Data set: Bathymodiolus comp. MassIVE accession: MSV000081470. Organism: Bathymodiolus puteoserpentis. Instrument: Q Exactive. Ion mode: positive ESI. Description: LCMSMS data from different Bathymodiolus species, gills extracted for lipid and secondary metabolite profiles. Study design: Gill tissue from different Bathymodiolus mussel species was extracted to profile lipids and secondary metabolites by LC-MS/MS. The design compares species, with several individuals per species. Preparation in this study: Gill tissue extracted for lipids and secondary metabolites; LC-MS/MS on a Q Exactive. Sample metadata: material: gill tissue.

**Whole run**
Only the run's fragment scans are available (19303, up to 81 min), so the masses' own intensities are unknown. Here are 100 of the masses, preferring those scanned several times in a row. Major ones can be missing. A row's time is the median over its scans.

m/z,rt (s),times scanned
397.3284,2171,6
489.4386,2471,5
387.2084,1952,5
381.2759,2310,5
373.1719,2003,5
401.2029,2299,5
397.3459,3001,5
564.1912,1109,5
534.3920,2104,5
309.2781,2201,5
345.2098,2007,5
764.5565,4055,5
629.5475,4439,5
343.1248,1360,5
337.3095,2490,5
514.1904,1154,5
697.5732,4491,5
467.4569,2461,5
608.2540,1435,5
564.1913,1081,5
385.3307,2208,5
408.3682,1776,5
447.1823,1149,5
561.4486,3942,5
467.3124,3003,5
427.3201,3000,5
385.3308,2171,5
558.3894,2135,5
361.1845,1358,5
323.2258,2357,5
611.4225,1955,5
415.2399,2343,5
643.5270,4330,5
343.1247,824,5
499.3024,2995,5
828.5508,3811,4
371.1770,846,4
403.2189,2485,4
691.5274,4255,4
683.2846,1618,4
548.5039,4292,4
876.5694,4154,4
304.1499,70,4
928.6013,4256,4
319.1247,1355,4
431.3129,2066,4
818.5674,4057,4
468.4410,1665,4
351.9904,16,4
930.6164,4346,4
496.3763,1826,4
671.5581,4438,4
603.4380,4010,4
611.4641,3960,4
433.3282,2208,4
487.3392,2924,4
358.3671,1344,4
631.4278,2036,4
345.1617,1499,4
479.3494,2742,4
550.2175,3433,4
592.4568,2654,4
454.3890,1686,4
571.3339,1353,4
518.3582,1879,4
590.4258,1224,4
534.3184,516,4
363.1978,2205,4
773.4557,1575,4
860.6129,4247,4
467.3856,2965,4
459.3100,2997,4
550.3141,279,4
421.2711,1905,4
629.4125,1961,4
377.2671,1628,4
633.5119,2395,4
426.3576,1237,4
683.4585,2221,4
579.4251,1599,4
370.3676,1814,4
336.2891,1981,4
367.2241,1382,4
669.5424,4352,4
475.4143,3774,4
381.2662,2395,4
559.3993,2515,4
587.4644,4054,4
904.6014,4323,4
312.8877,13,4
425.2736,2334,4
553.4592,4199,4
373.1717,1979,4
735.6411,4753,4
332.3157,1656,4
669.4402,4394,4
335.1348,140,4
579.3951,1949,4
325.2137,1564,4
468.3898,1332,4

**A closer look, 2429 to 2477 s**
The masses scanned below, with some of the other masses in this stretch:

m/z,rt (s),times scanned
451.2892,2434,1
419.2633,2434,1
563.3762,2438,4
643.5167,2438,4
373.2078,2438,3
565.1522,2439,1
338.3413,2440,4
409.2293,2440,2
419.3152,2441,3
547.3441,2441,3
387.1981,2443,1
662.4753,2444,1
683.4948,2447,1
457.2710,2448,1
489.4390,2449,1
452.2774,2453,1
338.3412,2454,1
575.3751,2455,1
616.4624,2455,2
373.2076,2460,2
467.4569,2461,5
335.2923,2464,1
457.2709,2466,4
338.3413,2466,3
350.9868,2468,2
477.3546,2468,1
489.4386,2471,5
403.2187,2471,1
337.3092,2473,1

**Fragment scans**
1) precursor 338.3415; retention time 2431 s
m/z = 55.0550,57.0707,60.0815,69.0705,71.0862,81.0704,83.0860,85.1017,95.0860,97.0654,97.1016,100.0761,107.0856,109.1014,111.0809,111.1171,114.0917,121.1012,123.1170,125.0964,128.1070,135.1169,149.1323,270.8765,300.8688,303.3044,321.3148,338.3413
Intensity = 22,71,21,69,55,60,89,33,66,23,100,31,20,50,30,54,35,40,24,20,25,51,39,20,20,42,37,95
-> Composition C22H44NO+; not identified further. Estimated probability 1.00.
Annotated peaks:
  338.3413 precursor
  149.1323 C11H17+
  135.1169 C10H15+
  128.1070 C7H14NO+
  125.0964 C8H13O+
  123.1170 C9H15+
  121.1012 C9H13+
  114.0917 C6H12NO+
  111.1171 C8H15+
  111.0809 C7H11O+
  109.1014 C8H13+
  107.0856 C8H11+
  100.0761 C5H10NO+
  97.1016 C7H13+
  97.0654 C6H9O+
  95.0860 C7H11+
  85.1017 C6H13+
  83.0860 C6H11+
  81.0704 C6H9+
  71.0862 C5H11+
  69.0705 C5H9+
  60.0815 C3H10N+
  57.0707 C4H9+
  55.0550 C4H7+

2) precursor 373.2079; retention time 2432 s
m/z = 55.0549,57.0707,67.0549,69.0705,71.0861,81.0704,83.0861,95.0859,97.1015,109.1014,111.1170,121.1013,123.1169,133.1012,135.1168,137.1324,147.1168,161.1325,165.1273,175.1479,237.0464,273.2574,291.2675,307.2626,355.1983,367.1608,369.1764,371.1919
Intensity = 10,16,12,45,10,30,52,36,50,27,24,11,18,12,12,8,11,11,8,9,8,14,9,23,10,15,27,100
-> Tentative formulas, best first: C25H26FN2+, score 0.53; C15H33O10+, score 0.18. If right, neutral C25H25FN2, [M+H]+. If C25H26FN2+: fragment formulas: 175.1479 C13H19+, 161.1325 C12H17+, 147.1168 C11H15+, 137.1324 C10H17+, 135.1168 C10H15+, 133.1012 C10H13+, 123.1169 C9H15+, 121.1013 C9H13+, 111.1170 C8H15+, 109.1014 C8H13+, 97.1015 C7H13+, 95.0859 C7H11+, 83.0861 C6H11+, 81.0704 C6H9+, 71.0861 C5H11+, 69.0705 C5H9+, 67.0549 C5H7+, 57.0707 C4H9+, 55.0549 C4H7+.

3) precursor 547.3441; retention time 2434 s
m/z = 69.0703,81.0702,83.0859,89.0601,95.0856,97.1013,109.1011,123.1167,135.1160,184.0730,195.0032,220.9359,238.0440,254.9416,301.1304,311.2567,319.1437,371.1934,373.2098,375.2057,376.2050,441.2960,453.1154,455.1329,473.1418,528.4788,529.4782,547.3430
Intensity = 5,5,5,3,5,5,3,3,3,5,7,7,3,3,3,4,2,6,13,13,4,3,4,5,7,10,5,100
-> Small ions: 123.1167 C9H15+, 109.1011 C8H13+, 97.1013 C7H13+, 95.0856 C7H11+, 89.0601 C4H9O2+, 83.0859 C6H11+, 81.0702 C6H9+, 69.0703 C5H9+.

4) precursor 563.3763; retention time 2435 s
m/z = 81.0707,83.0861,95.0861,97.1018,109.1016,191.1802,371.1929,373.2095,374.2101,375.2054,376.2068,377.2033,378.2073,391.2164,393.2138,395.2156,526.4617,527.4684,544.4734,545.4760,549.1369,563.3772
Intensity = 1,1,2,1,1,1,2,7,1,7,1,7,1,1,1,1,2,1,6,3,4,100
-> Composition C27H56NaO10+; not identified further. Another ion of the same compound would help confirm this.

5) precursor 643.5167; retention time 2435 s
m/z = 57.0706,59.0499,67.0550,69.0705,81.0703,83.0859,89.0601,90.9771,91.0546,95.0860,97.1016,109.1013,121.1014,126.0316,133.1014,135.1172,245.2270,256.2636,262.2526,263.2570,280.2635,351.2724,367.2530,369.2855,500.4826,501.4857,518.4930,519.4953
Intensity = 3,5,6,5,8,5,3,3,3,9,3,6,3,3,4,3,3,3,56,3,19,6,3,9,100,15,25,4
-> [M+H]+ of C36H71N2O5P; a weak lead is CCCCCCCCCC=CCCC=CC(O)C(COP(=O)(O)CCN)NC(=O)CCCCCCCCCCCCCCC or something close to it. Estimated probability 0.52. Class: Sphingolipids.
Annotated peaks:
  518.4930 C34H64NO2+
  500.4826 C34H62NO+
  280.2635 C18H34NO+
  109.1013 C8H13+
  95.0860 C7H11+
  83.0859 C6H11+
  81.0703 C6H9+
  69.0705 C5H9+
  67.0550 C5H7+
  59.0499 C3H7O+
Ranked candidates for C36H71N2O5P [M+H]+:
  38% CCCCCCCCCC=CCCC=CC(O)C(COP(=O)(O)CCN)NC(=O)CCCCCCCCCCCCCCC
  62% other

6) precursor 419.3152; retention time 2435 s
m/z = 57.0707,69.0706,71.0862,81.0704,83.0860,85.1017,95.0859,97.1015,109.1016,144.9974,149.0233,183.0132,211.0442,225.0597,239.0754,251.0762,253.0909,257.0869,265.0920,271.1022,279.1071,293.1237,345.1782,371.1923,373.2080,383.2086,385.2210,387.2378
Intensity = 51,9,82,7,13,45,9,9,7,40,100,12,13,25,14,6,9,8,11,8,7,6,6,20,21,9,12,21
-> C26H43O4+; most likely C26H42O4 as [M+H]+. No structure assigned. Estimated probability 0.92. Class: Benzene and substituted derivatives.
Annotated peaks:
  149.0233 C8H5O3+
  109.1016 C8H13+
  97.1015 C7H13+
  95.0859 C7H11+
  85.1017 C6H13+
  83.0860 C6H11+
  81.0704 C6H9+
  71.0862 C5H11+
  69.0706 C5H9+
  57.0707 C4H9+
Ranked candidates for C26H42O4 [M+H]+:
  35% Maxacalcitol, C=C1C(=CC=C2CCCC3(C)C2CCC3C(C)OCCC(C)(C)O)CC(O)CC1O
  9% Diisononyl phthalate, CC(C)CCCCCCOC(=O)c1ccccc1C(=O)OCCCCCCC(C)C
  5% bis(4,5-dimethylheptyl) benzene-1,2-dicarboxylate, CCC(C)C(C)CCCOC(=O)c1ccccc1C(=O)OCCCC(C)C(C)CC
  5% Octyl decyl phthalate, CCCCCCCCCCOC(=O)c1ccccc1C(=O)OCCCCCCCC
  5% bis(4,6-dimethylheptyl) benzene-1,2-dicarboxylate, CC(C)CC(C)CCCOC(=O)c1ccccc1C(=O)OCCCC(C)CC(C)C
  41% other

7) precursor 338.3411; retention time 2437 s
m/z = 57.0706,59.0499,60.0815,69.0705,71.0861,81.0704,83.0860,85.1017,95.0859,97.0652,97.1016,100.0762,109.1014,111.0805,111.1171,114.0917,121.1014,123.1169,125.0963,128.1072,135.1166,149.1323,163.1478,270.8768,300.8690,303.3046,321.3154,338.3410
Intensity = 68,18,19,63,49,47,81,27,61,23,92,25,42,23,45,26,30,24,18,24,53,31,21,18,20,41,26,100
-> Composition C22H44NO+; not identified further. Estimated probability 1.00. Class: Fatty Acyls.
Annotated peaks:
  338.3410 precursor
  321.3154 C22H41O+ (NH3 lost)
  303.3046 C22H39+ (H2O + NH3 lost)
  163.1478 C12H19+
  149.1323 C11H17+
  135.1166 C10H15+
  128.1072 C7H14NO+
  125.0963 C8H13O+
  123.1169 C9H15+
  121.1014 C9H13+
  114.0917 C6H12NO+
  111.1171 C8H15+
  111.0805 C7H11O+
  109.1014 C8H13+
  100.0762 C5H10NO+
  97.1016 C7H13+
  97.0652 C6H9O+
  95.0859 C7H11+
  85.1017 C6H13+
  83.0860 C6H11+
  81.0704 C6H9+
  71.0861 C5H11+
  69.0705 C5H9+
  60.0815 C3H10N+
  59.0499 C3H7O+
  57.0706 C4H9+

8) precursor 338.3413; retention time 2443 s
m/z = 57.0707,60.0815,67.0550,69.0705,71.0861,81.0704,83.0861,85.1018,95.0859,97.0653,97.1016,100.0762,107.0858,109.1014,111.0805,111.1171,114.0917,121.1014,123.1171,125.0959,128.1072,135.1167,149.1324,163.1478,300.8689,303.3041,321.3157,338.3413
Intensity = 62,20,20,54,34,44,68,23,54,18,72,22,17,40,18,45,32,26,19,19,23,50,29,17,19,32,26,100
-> Composition C22H44NO+; not identified further. Estimated probability 1.00. Class: Fatty Acyls.
Annotated peaks:
  338.3413 precursor
  321.3157 C22H41O+ (NH3 lost)
  163.1478 C12H19+
  149.1324 C11H17+
  135.1167 C10H15+
  128.1072 C7H14NO+
  125.0959 C8H13O+
  123.1171 C9H15+
  121.1014 C9H13+
  114.0917 C6H12NO+
  111.1171 C8H15+
  111.0805 C7H11O+
  109.1014 C8H13+
  107.0858 C8H11+
  100.0762 C5H10NO+
  97.1016 C7H13+
  97.0653 C6H9O+
  95.0859 C7H11+
  85.1018 C6H13+
  83.0861 C6H11+
  81.0704 C6H9+
  71.0861 C5H11+
  69.0705 C5H9+
  67.0550 C5H7+
  60.0815 C3H10N+
  57.0707 C4H9+

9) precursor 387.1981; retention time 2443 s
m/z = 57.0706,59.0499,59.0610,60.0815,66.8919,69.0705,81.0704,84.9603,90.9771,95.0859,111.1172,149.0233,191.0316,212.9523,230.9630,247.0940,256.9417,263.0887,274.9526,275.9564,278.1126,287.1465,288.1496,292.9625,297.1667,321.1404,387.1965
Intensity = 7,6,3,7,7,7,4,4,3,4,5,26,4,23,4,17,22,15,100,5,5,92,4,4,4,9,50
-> Small ions: 111.1172 C8H15+, 69.0705 C5H9+, 60.0815 C3H10N+, 57.0706 C4H9+.

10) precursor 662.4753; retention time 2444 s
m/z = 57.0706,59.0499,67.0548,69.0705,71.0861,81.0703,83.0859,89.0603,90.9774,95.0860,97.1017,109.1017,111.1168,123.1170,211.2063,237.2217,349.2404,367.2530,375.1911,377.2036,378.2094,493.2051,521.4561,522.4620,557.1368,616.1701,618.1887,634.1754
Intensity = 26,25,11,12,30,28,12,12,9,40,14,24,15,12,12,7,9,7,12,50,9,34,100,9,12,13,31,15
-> PE 30:1, C35H68NO8P, [M+H]+; phosphatidylethanolamine by its class-specific fragments.
Annotated peaks:
  521.4561 C33H61O4+
  237.2217 C16H29O+
  211.2063 C14H27O+
  123.1170 C9H15+
  111.1168 C8H15+
  109.1017 C8H13+
  97.1017 C7H13+
  95.0860 C7H11+
  83.0859 C6H11+
  81.0703 C6H9+
  71.0861 C5H11+
  69.0705 C5H9+
  67.0548 C5H7+
  59.0499 C3H7O+
  57.0706 C4H9+

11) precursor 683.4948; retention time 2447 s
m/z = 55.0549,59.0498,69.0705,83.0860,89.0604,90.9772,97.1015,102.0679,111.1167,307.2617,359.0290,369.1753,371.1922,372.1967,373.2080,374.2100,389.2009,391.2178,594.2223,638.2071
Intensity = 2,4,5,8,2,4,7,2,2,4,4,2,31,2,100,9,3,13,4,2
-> Small ions: 97.1015 C7H13+, 83.0860 C6H11+.

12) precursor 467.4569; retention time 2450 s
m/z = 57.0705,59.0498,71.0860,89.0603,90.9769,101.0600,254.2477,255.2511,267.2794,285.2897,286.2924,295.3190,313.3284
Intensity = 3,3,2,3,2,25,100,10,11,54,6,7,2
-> C29H59N2O2+; most likely C29H58N2O2 as [M+H]+. No structure assigned. Estimated probability 0.95.
Annotated peaks:
  267.2794 C17H35N2+
  254.2477 C16H32NO+
  101.0600 C5H9O2+
Ranked candidates for C29H58N2O2 [M+H]+:
  21% CCCCCCCCCCCC(=O)N(C)CCCN(C)C(=O)CCCCCCCCCCC (in silico)
  79% other

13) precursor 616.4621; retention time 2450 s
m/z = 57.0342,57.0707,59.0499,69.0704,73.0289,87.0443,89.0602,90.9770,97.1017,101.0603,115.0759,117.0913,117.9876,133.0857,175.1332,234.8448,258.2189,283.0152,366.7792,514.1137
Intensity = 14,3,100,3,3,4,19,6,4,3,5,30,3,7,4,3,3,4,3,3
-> [M+NH4]+ of C30H62O11: PPG (10), CC(O)COC(C)COC(C)COC(C)COC(C)COC(C)COC(C)COC(C)COC(C)COC(C)CO, or an isomer much like it. Estimated probability 0.94. Class: Organooxygen compounds.
Annotated peaks:
  133.0857 C6H13O3+
  117.0913 C6H13O2+
  115.0759 C6H11O2+
  89.0602 C4H9O2+
  59.0499 C3H7O+
  57.0342 C3H5O+
Ranked candidates for C30H62O11 [M+NH4]+:
  29% PPG (10), CC(O)COC(C)COC(C)COC(C)COC(C)COC(C)COC(C)COC(C)COC(C)COC(C)CO
  71% other

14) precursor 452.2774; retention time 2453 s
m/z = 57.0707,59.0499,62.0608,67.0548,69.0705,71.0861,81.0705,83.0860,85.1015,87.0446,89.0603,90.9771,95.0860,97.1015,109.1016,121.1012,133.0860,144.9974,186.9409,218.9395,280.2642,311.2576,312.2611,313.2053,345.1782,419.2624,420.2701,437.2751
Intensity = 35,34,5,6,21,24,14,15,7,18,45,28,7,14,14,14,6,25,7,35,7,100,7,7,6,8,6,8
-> LPE 16:1, C21H42NO7P, [M+H]+; lysophosphatidylethanolamine by its class-specific fragments.
Annotated peaks:
  280.2642 C18H34NO+
  133.0860 C6H13O3+
  121.1012 C9H13+
  109.1016 C8H13+
  97.1015 C7H13+
  95.0860 C7H11+
  89.0603 C4H9O2+
  87.0446 C4H7O2+
  85.1015 C6H13+
  83.0860 C6H11+
  81.0705 C6H9+
  71.0861 C5H11+
  69.0705 C5H9+
  67.0548 C5H7+
  62.0608 C2H8NO+
  59.0499 C3H7O+
  57.0707 C4H9+

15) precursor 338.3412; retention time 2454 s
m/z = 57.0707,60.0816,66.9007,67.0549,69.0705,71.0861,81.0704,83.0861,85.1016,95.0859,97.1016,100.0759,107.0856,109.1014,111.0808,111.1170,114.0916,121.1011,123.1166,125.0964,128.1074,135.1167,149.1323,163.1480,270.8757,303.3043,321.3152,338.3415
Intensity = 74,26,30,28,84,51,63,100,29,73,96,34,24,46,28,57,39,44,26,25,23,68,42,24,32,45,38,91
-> Composition C22H44NO+; not identified further. Estimated probability 1.00. Class: Fatty Acyls.
Annotated peaks:
  338.3415 precursor
  321.3152 C22H41O+ (NH3 lost)
  163.1480 C12H19+
  149.1323 C11H17+
  135.1167 C10H15+
  128.1074 C7H14NO+
  125.0964 C8H13O+
  123.1166 C9H15+
  121.1011 C9H13+
  114.0916 C6H12NO+
  111.1170 C8H15+
  111.0808 C7H11O+
  109.1014 C8H13+
  107.0856 C8H11+
  100.0759 C5H10NO+
  97.1016 C7H13+
  95.0859 C7H11+
  85.1016 C6H13+
  83.0861 C6H11+
  81.0704 C6H9+
  71.0861 C5H11+
  69.0705 C5H9+
  67.0549 C5H7+
  60.0816 C3H10N+
  57.0707 C4H9+

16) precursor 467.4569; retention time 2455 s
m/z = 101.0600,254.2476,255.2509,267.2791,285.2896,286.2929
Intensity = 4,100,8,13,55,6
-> C29H59N2O2+; most likely C29H58N2O2 as [M+H]+. No structure assigned. Estimated probability 0.94.
Annotated peaks:
  254.2476 C16H32NO+
  101.0600 C5H9O2+
Ranked candidates for C29H58N2O2 [M+H]+:
  21% CCCCCCCCCCCC(=O)N(C)CCCN(C)C(=O)CCCCCCCCCCC (in silico)
  79% other

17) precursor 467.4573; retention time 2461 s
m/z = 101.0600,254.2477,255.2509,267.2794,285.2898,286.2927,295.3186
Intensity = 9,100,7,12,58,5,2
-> C29H59N2O2+; most likely C29H58N2O2 as [M+H]+. No structure assigned. Estimated probability 0.95. Class: Fatty Acyls.
Annotated peaks:
  267.2794 C17H35N2+
  254.2477 C16H32NO+
  101.0600 C5H9O2+
Ranked candidates for C29H58N2O2 [M+H]+:
  21% CCCCCCCCCCCC(=O)N(C)CCCN(C)C(=O)CCCCCCCCCCC (in silico)
  79% other

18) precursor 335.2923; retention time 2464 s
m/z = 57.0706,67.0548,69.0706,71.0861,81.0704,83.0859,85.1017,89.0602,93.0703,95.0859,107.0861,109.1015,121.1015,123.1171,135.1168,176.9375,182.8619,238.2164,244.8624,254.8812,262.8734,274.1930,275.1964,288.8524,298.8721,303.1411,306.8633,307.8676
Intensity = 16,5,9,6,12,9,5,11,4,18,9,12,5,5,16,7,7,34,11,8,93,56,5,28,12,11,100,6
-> Small ions: 135.1168 C10H15+, 123.1171 C9H15+, 121.1015 C9H13+, 109.1015 C8H13+, 107.0861 C8H11+, 95.0859 C7H11+, 89.0602 C4H9O2+, 85.1017 C6H13+, 83.0859 C6H11+, 81.0704 C6H9+, 71.0861 C5H11+, 69.0706 C5H9+, 67.0548 C5H7+.

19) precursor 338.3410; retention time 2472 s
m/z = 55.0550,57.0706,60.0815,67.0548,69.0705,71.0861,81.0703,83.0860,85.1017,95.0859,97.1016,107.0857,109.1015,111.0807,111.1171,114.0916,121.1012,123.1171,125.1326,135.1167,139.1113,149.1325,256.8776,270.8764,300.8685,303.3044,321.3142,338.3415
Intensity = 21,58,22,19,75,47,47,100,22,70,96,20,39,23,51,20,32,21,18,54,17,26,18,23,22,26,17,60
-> Composition C22H44NO+; not identified further. Estimated probability 1.00. Class: Fatty Acyls.
Annotated peaks:
  338.3415 precursor
  303.3044 C22H39+ (H2O + NH3 lost)
  149.1325 C11H17+
  139.1113 C9H15O+
  135.1167 C10H15+
  125.1326 C9H17+
  123.1171 C9H15+
  121.1012 C9H13+
  114.0916 C6H12NO+
  111.1171 C8H15+
  111.0807 C7H11O+
  109.1015 C8H13+
  107.0857 C8H11+
  97.1016 C7H13+
  95.0859 C7H11+
  85.1017 C6H13+
  83.0860 C6H11+
  81.0703 C6H9+
  71.0861 C5H11+
  69.0705 C5H9+
  67.0548 C5H7+
  60.0815 C3H10N+
  57.0706 C4H9+
  55.0550 C4H7+

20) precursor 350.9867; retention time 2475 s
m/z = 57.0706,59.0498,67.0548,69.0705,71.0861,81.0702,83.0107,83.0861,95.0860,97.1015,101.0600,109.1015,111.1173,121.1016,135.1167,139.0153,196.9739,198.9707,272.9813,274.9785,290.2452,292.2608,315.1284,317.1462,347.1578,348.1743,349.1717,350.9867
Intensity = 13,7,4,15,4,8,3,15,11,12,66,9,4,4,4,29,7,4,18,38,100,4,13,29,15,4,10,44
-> Best ion formula, uncertain: C9H18Cl3NaO4P+. The selected precursor is its M+2 isotope peak.

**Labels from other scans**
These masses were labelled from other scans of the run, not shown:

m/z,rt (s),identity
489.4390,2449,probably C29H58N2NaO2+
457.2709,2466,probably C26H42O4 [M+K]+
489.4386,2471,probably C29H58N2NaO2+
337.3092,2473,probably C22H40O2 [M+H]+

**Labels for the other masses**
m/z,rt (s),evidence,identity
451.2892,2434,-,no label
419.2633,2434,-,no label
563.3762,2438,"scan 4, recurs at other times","probably C27H56NaO10+ (perhaps background, or a peak's tail)"
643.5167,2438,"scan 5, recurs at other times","tentatively CCCCCCCCCC=CCCC=CC(O)C(COP(=O)(O)CCN)NC(=O)CCCCCCCCCCCCCCC or an isomer, C36H71N2O5P [M+H]+ (perhaps background, or a peak's tail)"
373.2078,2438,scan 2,no label
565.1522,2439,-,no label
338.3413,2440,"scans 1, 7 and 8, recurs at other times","C22H44NO+ (perhaps background, or a peak's tail)"
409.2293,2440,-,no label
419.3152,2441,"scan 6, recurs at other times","probably C26H42O4 [M+H]+ (perhaps background, or a peak's tail)"
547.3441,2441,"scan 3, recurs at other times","no label (perhaps background, or a peak's tail)"
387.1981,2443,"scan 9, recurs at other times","no label (perhaps background, or a peak's tail)"
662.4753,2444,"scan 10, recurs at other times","PE 30:1, C35H68NO8P [M+H]+ (perhaps background, or a peak's tail)"
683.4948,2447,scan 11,no label
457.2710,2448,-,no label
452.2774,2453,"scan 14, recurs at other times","LPE 16:1, C21H42NO7P [M+H]+ (perhaps background, or a peak's tail)"
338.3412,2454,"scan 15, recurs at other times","C22H44NO+ (perhaps background, or a peak's tail)"
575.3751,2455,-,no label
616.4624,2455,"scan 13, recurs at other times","PPG (10) or an isomer, C30H62O11 [M+NH4]+, usually a lab contaminant (perhaps background, or a peak's tail)"
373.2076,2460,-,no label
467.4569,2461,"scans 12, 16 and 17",probably C29H58N2O2 [M+H]+
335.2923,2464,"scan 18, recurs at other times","no label (perhaps background, or a peak's tail)"
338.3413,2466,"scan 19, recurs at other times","C22H44NO+ (perhaps background, or a peak's tail)"
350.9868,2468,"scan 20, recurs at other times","perhaps an isotope peak of C9H18Cl3NaO4P+ (perhaps background, or a peak's tail)"
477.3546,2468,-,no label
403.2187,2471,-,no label